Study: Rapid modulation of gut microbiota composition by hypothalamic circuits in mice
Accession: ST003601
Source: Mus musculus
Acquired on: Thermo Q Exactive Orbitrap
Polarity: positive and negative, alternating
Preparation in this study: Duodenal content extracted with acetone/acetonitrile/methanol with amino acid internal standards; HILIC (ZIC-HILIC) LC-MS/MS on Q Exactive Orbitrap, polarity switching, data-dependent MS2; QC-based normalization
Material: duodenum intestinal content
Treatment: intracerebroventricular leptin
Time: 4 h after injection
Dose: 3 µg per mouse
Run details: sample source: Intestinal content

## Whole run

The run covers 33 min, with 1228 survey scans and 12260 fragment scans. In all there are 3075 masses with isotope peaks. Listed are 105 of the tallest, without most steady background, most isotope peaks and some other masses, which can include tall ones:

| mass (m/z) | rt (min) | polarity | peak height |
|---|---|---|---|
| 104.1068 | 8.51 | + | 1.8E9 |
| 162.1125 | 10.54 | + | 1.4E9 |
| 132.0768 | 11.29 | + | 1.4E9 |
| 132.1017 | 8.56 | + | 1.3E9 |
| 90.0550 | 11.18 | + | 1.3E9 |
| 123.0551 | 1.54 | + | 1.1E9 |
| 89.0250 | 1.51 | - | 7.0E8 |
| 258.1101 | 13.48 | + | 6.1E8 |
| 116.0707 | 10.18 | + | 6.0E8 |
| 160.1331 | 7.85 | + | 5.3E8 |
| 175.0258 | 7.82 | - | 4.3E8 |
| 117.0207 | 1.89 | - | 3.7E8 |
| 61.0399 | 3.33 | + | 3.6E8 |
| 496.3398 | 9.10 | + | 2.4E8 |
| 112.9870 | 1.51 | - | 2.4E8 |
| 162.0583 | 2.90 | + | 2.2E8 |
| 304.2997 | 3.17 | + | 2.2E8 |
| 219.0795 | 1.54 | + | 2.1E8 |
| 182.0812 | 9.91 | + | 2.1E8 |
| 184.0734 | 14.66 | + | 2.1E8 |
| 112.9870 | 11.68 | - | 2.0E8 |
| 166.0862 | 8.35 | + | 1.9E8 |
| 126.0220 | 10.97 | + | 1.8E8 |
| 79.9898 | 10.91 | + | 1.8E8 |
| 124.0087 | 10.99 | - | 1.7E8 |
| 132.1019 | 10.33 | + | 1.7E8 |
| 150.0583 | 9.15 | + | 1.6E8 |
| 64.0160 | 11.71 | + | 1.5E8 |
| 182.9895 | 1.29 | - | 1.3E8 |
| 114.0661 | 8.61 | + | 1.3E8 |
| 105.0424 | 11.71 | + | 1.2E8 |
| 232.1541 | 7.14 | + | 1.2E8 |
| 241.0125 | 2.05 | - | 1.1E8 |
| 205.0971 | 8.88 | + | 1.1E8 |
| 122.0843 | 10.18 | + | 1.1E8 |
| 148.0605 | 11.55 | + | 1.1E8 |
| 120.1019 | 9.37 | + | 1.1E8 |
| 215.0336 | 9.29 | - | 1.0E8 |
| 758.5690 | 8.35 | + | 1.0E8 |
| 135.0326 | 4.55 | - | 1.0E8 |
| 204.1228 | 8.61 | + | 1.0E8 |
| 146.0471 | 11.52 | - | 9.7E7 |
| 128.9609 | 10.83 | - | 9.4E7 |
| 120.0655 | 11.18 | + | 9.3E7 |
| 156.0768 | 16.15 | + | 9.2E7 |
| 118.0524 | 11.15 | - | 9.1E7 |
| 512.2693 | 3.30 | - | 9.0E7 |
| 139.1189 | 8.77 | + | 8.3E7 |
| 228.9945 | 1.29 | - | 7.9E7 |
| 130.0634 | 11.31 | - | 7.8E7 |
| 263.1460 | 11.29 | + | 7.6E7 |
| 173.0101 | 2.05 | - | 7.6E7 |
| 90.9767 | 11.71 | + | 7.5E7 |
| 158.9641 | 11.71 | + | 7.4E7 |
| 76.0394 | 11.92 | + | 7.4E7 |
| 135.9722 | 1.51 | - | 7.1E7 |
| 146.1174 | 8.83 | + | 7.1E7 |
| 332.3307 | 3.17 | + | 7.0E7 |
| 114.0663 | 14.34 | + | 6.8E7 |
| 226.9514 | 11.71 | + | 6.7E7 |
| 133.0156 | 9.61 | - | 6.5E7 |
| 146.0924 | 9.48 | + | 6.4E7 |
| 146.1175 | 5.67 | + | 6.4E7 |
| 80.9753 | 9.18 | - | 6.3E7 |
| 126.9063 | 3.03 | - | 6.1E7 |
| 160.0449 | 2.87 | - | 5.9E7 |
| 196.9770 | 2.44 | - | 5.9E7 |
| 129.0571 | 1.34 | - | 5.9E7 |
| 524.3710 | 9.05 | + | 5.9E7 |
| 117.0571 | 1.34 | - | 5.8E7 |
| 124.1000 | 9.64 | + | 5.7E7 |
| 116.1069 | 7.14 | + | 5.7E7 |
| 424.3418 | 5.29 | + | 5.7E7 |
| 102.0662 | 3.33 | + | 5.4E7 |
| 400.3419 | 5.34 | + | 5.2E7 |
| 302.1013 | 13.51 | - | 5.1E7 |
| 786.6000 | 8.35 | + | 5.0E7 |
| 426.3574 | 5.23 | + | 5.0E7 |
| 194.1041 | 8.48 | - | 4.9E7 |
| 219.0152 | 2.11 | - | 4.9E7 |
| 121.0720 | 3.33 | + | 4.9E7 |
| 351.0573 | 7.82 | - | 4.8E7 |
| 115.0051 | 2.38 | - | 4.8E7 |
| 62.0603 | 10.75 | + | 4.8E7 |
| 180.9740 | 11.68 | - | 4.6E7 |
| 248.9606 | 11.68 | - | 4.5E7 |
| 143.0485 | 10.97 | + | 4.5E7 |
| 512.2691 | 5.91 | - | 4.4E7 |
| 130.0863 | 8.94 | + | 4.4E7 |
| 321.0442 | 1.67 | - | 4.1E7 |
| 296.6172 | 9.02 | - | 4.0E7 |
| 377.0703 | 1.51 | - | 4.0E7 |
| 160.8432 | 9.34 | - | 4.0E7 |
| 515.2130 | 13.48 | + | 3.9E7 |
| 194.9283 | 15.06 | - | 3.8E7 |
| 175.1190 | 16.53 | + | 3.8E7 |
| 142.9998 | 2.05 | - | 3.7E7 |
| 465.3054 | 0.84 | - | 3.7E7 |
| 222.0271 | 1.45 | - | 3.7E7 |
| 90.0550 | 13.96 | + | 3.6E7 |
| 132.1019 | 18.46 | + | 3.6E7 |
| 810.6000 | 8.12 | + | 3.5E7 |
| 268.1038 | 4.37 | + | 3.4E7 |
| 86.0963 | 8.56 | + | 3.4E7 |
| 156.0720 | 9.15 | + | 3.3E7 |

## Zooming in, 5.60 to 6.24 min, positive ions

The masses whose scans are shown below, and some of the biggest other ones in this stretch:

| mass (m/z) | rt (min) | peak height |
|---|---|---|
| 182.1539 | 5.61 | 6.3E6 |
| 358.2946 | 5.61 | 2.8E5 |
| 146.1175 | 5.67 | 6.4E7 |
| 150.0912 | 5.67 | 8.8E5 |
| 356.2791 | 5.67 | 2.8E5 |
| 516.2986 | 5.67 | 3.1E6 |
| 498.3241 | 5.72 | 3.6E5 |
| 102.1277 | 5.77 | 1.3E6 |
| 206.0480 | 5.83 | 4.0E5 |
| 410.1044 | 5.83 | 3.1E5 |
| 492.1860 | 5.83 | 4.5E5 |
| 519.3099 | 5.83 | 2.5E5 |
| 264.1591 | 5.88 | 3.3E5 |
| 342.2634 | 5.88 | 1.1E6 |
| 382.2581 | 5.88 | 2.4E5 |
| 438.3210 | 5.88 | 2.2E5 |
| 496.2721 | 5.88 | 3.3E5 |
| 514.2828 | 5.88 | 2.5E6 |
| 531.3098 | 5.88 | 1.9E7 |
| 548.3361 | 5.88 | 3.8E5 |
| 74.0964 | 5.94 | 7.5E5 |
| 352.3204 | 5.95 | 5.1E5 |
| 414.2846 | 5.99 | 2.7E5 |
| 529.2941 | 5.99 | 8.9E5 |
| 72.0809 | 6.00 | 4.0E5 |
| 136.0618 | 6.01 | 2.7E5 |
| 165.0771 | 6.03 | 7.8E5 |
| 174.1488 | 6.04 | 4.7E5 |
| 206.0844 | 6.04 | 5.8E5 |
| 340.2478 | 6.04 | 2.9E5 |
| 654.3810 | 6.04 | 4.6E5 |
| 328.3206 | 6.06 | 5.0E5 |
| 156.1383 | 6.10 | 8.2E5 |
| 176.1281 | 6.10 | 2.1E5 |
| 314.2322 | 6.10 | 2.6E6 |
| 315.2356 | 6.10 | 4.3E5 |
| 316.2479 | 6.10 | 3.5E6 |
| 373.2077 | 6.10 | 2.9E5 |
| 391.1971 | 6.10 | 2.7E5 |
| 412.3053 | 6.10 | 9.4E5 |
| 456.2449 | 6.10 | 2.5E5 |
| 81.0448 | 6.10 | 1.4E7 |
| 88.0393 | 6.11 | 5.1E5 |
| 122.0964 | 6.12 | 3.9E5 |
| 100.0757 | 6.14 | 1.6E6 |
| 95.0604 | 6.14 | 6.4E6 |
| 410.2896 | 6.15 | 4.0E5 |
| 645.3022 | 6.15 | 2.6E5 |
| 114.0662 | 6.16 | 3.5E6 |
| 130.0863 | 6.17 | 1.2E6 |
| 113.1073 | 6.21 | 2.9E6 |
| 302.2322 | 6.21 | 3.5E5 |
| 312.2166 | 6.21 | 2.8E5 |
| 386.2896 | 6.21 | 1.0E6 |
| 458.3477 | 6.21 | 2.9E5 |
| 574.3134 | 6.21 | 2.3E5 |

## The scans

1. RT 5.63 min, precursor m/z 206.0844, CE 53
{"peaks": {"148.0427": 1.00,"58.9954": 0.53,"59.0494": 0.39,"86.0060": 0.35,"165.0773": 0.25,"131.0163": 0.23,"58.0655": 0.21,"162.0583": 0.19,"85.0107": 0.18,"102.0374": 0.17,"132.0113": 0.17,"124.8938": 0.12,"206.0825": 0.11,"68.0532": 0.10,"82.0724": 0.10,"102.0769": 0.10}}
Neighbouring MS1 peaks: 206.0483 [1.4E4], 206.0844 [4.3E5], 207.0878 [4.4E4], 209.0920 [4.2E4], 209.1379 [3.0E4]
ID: Likely formula C8H15NO3S ([M+H]+, ion C8H16NO3S+). Confidence 0.89. Class: Carboxylic acids and derivatives.
Candidates for C8H15NO3S [M+H]+, with the chance of each:
- CC(=O)CC(C)NC(CS)C(=O)O, p=0.22
- CC(O)C(C)C1NC(C(=O)O)CS1 (in silico), p=0.06
- none of these, p=0.72
Fragment ions:
- 206.0825 C8H16NO3S+ (precursor)
- 162.0583 C6H12NO2S+ (C2H4O lost)
- 148.0427 C5H10NO2S+ (C3H6O lost)
- 132.0113 C4H6NO2S+ (C4H10O lost)
- 131.0163 C5H7O2S+ (C3H9NO lost)
- 102.0374 C4H8NS+ (C4H8O3 lost)
- 86.0060 C3H4NS+ (C5H12O3 lost)
- 85.0107 C4H5S+ (C4H11NO3 lost)
- 59.0494 C3H7O+ (C5H9NO2S lost)
- 58.9954 C2H3S+ (C6H13NO3 lost)
- 58.0655 C3H8N+ (C5H8O3S lost)

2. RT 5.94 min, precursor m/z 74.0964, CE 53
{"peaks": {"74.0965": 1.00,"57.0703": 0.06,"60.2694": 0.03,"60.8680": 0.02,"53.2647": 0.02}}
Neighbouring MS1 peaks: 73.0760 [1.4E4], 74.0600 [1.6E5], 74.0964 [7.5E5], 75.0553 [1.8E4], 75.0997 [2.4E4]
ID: Composition C4H12N+; not identified further. A better scan would help confirm this.

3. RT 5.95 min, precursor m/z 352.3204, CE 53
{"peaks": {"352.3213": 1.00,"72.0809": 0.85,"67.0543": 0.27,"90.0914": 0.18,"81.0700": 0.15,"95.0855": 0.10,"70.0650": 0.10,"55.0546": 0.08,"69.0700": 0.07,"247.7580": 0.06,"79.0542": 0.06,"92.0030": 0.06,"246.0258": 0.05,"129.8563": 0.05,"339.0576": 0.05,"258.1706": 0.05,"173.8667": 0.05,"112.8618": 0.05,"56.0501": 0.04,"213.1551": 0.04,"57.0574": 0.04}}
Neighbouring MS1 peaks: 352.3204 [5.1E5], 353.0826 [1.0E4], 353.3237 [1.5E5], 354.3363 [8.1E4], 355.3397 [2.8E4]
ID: [M+H]+ of C22H41NO2; a weak lead is 2-(dimethylamino)ethyl (9Z,12Z)-octadeca-9,12-dienoate, CCCCCC=CCC=CCCCCCCCC(=O)OCCN(C)C or something close to it. Confidence 0.54. Class: Fatty Acyls.
Fragment ions:
- 352.3213 C22H42NO2+ (precursor)
- 95.0855 C7H11+
- 90.0914 C4H12NO+
- 81.0700 C6H9+
- 79.0542 C6H7+
- 72.0809 C4H10N+
- 70.0650 C4H8N+
- 69.0700 C5H9+
- 67.0543 C5H7+
- 56.0501 C3H6N+
- 55.0546 C4H7+

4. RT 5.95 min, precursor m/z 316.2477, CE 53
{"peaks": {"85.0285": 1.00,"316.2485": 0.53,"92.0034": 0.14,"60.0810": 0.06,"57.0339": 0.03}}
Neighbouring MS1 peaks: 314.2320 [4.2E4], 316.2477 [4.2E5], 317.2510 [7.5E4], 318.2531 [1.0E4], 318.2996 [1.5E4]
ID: Composition C17H34NO4+; not identified further. Confidence 1.00. Class: Fatty Acyls.
Fragment ions:
- 316.2485 C17H34NO4+ (precursor)
- 85.0285 C4H5O2+
- 60.0810 C3H10N+

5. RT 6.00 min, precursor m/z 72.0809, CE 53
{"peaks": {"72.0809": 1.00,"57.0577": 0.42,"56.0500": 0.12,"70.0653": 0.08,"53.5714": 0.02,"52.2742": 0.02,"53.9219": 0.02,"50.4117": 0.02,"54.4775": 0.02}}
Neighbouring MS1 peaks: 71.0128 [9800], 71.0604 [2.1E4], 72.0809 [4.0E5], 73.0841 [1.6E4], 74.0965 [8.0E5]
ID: Composition C4H10N+; not identified further. Confidence 1.00.
Fragment ions:
- 72.0809 C4H10N+ (precursor)
- 56.0500 C3H6N+ (CH4 lost)

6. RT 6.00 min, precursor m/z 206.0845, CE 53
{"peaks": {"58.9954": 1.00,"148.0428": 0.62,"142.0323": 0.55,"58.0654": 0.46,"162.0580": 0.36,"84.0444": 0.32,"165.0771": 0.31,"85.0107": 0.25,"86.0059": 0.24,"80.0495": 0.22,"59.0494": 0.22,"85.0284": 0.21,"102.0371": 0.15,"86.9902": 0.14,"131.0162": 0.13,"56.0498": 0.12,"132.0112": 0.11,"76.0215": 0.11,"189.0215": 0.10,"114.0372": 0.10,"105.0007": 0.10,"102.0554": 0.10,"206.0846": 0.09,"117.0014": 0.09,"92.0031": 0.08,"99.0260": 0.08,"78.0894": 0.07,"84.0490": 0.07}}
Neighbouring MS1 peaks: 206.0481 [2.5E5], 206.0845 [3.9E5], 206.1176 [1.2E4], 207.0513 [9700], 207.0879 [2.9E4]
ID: Composition C8H16NO3S+; not identified further. Confidence 0.96. Class: Carboxylic acids and derivatives.
Fragment ions:
- 206.0846 C8H16NO3S+ (precursor)
- 162.0580 C6H12NO2S+ (C2H4O lost)
- 148.0428 C5H10NO2S+ (C3H6O lost)
- 142.0323 C6H8NOS+
- 132.0112 C4H6NO2S+ (C4H10O lost)
- 131.0162 C5H7O2S+ (C3H9NO lost)
- 117.0014 C4H5O2S+ (C4H11NO lost)
- 114.0372 C5H8NS+ (C3H8O3 lost)
- 105.0007 C3H5O2S+ (C5H11NO lost)
- 102.0554 C4H8NO2+ (C4H8OS lost)
- 102.0371 C4H8NS+ (C4H8O3 lost)
- 99.0260 C5H7S+ (C3H9NO3 lost)
- 86.9902 C3H3OS+ (C5H13NO2 lost)
- 86.0059 C3H4NS+ (C5H12O3 lost)
- 85.0284 C4H5O2+ (C4H11NOS lost)
- 85.0107 C4H5S+ (C4H11NO3 lost)
- 84.0444 C4H6NO+ (C4H10O2S lost)
- 80.0495 C5H6N+
- 76.0215 C2H6NS+ (C6H10O3 lost)
- 59.0494 C3H7O+ (C5H9NO2S lost)
- 58.9954 C2H3S+ (C6H13NO3 lost)
- 58.0654 C3H8N+ (C5H8O3S lost)
- 56.0498 C3H6N+ (C5H10O3S lost)

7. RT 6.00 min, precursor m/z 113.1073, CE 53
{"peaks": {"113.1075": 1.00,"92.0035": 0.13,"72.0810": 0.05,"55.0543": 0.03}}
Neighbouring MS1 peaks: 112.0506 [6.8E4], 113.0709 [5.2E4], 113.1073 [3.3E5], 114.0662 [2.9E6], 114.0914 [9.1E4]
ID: Composition C6H13N2+; not identified further.

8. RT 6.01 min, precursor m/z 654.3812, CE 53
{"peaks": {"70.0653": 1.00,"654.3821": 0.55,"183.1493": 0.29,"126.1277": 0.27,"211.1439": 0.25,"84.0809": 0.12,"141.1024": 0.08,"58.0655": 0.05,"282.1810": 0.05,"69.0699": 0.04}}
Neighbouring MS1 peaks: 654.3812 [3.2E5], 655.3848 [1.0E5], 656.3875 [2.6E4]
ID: Small ions: 141.1024 C7H13N2O+, 126.1277 C8H16N+, 84.0809 C5H10N+, 70.0653 C4H8N+, 58.0655 C3H8N+. Often a marker: 70.0653 (proline immonium); isomers are possible. Formula: undetermined. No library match.

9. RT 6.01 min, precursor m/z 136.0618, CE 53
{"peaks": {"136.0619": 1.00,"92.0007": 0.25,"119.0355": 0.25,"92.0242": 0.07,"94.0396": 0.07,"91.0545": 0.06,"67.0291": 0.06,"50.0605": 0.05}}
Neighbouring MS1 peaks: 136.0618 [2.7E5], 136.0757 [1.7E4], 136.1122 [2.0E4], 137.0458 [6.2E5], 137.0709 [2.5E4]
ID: Composition C5H6N5+; not identified further. Confidence 1.00. Class: Imidazopyrimidines.
Fragment ions:
- 136.0619 C5H6N5+ (precursor)
- 119.0355 C5H3N4+ (NH3 lost)
- 94.0396 C4H4N3+ (CH2N2 lost)
- 92.0242 C4H2N3+ (CH4N2 lost)
- 67.0291 C3H3N2+ (C2H3N3 lost)

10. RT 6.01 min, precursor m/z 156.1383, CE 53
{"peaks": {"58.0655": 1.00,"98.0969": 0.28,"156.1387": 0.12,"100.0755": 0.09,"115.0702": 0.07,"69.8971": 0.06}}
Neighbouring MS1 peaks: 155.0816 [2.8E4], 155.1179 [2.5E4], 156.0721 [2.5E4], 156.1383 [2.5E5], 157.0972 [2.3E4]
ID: [M+H]+ of C9H17NO; best candidate, uncertain: Triacetonamine, CC1(C)CC(=O)CC(C)(C)N1. Confidence 0.55.
Candidates, with the chance of each:
- Triacetonamine, CC1(C)CC(=O)CC(C)(C)N1 as [M+H]+, p=0.55
- 1,1,2,2-tetramethylpiperidin-1-ium-4-one, CC1(C)CC(=O)CC[N+]1(C)C as [M]+, p=0.04
- 1,2,2,6-tetramethylpiperidin-4-one, CC1CC(=O)CC(C)(C)N1C as [M+H]+, p=0.03
- none of these, p=0.38
Fragment ions:
- 156.1387 C9H18NO+ (precursor)
- 100.0755 C5H10NO+ (C4H8 lost)
- 98.0969 C6H12N+ (C3H6O lost)
- 58.0655 C3H8N+ (C6H10O lost)

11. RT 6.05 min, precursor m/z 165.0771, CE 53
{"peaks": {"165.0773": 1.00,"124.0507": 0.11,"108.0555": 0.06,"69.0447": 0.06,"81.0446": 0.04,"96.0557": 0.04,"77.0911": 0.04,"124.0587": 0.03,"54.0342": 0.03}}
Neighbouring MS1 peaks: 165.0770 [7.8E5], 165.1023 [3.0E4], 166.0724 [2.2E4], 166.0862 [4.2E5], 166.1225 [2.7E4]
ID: Composition C7H9N4O+; not identified further. Confidence 1.00. Class: Imidazopyrimidines.
Fragment ions:
- 165.0773 C7H9N4O+ (precursor)
- 124.0507 C5H6N3O+ (C2H3N lost)
- 108.0555 C5H6N3+ (C2H3NO lost)
- 96.0557 C4H6N3+ (C3H3NO lost)
- 81.0446 C4H5N2+ (C3H4N2O lost)
- 69.0447 C3H5N2+ (C4H4N2O lost)
- 54.0342 C3H4N+ (C4H5N3O lost)

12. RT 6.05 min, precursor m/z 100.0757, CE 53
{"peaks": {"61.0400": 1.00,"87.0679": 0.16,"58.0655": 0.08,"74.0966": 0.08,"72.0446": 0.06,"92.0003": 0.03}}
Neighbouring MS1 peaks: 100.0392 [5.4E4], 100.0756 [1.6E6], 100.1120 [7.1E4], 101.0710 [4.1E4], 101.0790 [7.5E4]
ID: Likely formula C5H9NO ([M+H]+, ion C5H10NO+). Much of the strong signal is not assigned to this ion.

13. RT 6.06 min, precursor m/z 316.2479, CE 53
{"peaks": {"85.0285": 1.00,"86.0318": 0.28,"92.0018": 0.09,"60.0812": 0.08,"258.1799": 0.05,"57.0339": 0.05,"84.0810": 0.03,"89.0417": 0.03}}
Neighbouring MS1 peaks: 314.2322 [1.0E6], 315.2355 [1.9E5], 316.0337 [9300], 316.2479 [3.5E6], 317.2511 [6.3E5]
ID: Formula candidates: C17H34NO4+, score 0.84. If C17H34NO4+: assigned product ions: 85.0285 C4H5O2+, 60.0812 C3H10N+, 57.0339 C3H5O+. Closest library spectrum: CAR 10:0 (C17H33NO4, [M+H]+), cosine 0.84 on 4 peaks; too weak to name it.

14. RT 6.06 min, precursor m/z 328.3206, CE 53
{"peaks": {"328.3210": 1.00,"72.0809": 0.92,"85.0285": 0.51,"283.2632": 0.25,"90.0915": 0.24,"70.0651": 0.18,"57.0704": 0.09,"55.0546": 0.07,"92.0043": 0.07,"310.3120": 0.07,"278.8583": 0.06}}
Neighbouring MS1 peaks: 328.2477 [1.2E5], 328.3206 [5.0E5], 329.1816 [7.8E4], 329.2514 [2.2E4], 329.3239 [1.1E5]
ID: Likely formula C20H41NO2 ([M+H]+, ion C20H42NO2+). Confidence 0.95. Class: Fatty Acyls.
Candidates for C20H41NO2 [M+H]+, with the chance of each:
- 2-(dimethylamino)ethyl hexadecanoate, CCCCCCCCCCCCCCCC(=O)OCCN(C)C, p=0.16
- 1-(dimethylamino)ethyl hexadecanoate, CCCCCCCCCCCCCCCC(=O)OC(C)N(C)C, p=0.09
- none of these, p=0.75
Fragment ions:
- 328.3210 C20H42NO2+ (precursor)
- 283.2632 C18H35O2+ (C2H7N lost)
- 90.0915 C4H12NO+
- 85.0285 C4H5O2+
- 72.0809 C4H10N+
- 70.0651 C4H8N+
- 57.0704 C4H9+
- 55.0546 C4H7+

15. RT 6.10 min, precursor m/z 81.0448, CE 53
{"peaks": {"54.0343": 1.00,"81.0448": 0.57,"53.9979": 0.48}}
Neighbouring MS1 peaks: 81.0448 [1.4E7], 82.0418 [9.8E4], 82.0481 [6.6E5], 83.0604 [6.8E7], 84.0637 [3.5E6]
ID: Best ion formula, uncertain: C4H5N2+. Confidence 0.77.
Candidates for C4H4N2 [M+H]+, with the chance of each:
- Pyrimidine, c1cncnc1, p=0.17
- Pyrazine, c1cnccn1, p=0.07
- Pyridazine, c1ccnnc1, p=0.04
- none of these, p=0.72
Fragment ions:
- 81.0448 C4H5N2+ (precursor)
- 54.0343 C3H4N+ (HCN lost)

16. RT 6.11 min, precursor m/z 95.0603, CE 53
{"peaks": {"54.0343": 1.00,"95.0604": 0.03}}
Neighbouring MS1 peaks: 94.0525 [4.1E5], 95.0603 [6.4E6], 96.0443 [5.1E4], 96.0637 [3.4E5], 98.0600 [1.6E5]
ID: Composition C5H7N2+; not identified further. Confidence 1.00.
Fragment ions:
- 95.0604 C5H7N2+ (precursor)
- 54.0343 C3H4N+ (C2H3N lost)

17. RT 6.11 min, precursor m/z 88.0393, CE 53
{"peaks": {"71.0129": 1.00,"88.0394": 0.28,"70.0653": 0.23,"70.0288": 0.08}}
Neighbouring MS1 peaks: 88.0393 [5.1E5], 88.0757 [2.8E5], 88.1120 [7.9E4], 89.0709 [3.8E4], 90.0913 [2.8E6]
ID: Composition C3H6NO2+; not identified further. Confidence 1.00.
Fragment ions:
- 88.0394 C3H6NO2+ (precursor)
- 71.0129 C3H3O2+ (NH3 lost)
- 70.0288 C3H4NO+ (H2O lost)

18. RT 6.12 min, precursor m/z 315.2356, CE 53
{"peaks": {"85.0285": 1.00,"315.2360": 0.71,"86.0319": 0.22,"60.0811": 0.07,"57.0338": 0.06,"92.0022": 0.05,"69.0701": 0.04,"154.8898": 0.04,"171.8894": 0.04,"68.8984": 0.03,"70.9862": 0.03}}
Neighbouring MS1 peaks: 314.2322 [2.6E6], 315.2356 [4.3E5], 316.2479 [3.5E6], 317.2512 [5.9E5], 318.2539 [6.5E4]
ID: Composition C17H32NO4+; not identified further. The selected precursor is its M+1 isotope peak. Confidence 0.98.

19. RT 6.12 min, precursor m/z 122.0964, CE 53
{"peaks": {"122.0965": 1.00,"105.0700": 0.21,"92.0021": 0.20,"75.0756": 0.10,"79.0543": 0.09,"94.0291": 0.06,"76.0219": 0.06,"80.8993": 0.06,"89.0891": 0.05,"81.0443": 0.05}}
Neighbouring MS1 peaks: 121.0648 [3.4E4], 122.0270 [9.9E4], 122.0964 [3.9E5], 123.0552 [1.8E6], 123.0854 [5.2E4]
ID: Composition C8H12N+; not identified further.

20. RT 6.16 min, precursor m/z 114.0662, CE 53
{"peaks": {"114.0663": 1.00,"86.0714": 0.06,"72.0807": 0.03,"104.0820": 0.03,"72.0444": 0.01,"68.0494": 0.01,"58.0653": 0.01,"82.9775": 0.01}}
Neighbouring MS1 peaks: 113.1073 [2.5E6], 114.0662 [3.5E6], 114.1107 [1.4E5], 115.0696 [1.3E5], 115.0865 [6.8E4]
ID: Composition C4H8N3O+; not identified further. Confidence 1.00.
Candidates, with the chance of each:
- Creatinine, Cn1cc(O)nc1N as [M+H]+, p=0.14
- Creatine, CN(CC(=O)O)C(=N)N as [M+H-H2O]+, p=0.12
- none of these, p=0.74
Fragment ions:
- 114.0663 C4H8N3O+ (precursor)
- 86.0714 C3H8N3+ (CO lost)
- 72.0444 C3H6NO+ (CH2N2 lost)
- 58.0653 C3H8N+ (CN2O lost)

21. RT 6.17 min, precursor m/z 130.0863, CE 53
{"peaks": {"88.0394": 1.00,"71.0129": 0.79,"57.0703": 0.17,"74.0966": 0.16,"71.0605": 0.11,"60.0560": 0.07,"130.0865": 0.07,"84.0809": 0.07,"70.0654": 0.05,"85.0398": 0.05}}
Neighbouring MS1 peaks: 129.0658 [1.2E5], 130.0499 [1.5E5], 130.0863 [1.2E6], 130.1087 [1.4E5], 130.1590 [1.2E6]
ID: Likely formula C6H11NO2 ([M+H]+, ion C6H12NO2+). Confidence 0.94.
Candidates for C6H11NO2 [M+H]+, with the chance of each:
- CC(C)NC(=O)C=CO (in silico), p=0.09
- 3-propoxyprop-2-enamide, CCCOC=CC(N)=O, p=0.03
- 3-hydroxy-N-propylprop-2-enamide, CCCNC(=O)C=CO, p=0.03
- none of these, p=0.85
Fragment ions:
- 130.0865 C6H12NO2+ (precursor)
- 88.0394 C3H6NO2+ (C3H6 lost)
- 84.0809 C5H10N+ (CH2O2 lost)
- 74.0966 C4H12N+ (C2O2 lost)
- 71.0129 C3H3O2+ (C3H9N lost)
- 70.0654 C4H8N+ (C2H4O2 lost)
- 57.0703 C4H9+ (C2H3NO2 lost)

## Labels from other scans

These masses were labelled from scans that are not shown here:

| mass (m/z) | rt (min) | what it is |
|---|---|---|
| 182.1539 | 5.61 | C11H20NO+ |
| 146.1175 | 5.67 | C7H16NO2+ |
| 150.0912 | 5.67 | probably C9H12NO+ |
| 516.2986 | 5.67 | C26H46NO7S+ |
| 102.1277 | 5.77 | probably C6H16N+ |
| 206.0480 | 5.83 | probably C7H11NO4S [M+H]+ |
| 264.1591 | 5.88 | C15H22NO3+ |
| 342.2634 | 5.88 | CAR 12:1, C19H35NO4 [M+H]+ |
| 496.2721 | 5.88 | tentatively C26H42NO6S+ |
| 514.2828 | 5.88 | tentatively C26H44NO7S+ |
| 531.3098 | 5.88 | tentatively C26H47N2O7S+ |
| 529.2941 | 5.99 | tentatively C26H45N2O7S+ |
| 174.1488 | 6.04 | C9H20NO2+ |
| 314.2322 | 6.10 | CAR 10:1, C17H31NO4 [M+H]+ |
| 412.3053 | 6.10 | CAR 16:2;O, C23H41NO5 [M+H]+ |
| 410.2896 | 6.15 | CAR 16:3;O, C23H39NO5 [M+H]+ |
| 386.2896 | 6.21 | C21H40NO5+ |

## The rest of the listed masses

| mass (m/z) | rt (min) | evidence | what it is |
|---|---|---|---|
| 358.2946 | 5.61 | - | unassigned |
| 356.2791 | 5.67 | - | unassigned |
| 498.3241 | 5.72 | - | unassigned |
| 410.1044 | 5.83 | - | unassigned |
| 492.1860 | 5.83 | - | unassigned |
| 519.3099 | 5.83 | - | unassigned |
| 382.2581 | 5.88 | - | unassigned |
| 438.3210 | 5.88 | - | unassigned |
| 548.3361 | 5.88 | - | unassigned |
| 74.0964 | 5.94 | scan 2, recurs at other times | probably C4H12N+ (perhaps background, or a peak's tail) |
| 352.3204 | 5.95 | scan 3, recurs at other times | tentatively 2-(dimethylamino)ethyl (9Z,12Z)-octadeca-9,12-dienoate or an isomer, C22H41NO2 [M+H]+ (perhaps background, or a peak's tail) |
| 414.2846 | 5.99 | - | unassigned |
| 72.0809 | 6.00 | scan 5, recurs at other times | C4H10N+ (perhaps background, or a peak's tail) |
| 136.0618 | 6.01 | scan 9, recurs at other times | C5H6N5+ (perhaps background, or a peak's tail) |
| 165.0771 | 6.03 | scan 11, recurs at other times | C7H9N4O+ (perhaps background, or a peak's tail) |
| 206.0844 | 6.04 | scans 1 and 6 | probably C8H15NO3S [M+H]+ |
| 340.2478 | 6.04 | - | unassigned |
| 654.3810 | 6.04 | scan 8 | unassigned |
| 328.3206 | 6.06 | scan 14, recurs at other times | probably C20H41NO2 [M+H]+ (perhaps background, or a peak's tail) |
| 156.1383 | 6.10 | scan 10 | tentatively Triacetonamine, C9H17NO [M+H]+, usually a lab contaminant |
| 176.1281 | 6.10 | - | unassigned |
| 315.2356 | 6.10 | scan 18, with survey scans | probably an isotope peak of 314.2322 |
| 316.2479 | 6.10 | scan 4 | C17H34NO4+ |
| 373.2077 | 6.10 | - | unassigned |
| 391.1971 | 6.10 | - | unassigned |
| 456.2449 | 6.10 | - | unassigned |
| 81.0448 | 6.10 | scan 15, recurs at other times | tentatively C4H5N2+ (perhaps background, or a peak's tail) |
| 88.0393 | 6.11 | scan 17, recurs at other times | C3H6NO2+ (perhaps background, or a peak's tail) |
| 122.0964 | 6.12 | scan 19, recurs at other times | probably C8H12N+ (perhaps background, or a peak's tail) |
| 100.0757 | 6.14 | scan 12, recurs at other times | probably C5H9NO [M+H]+ (the spectrum may be mixed) (perhaps background, or a peak's tail) |
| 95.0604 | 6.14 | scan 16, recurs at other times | C5H7N2+ (perhaps background, or a peak's tail) |
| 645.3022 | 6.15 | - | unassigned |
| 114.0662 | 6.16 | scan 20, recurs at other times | C4H8N3O+ (perhaps background, or a peak's tail) |
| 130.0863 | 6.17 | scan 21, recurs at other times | probably C6H11NO2 [M+H]+ (perhaps background, or a peak's tail) |
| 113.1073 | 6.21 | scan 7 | probably C6H13N2+ |
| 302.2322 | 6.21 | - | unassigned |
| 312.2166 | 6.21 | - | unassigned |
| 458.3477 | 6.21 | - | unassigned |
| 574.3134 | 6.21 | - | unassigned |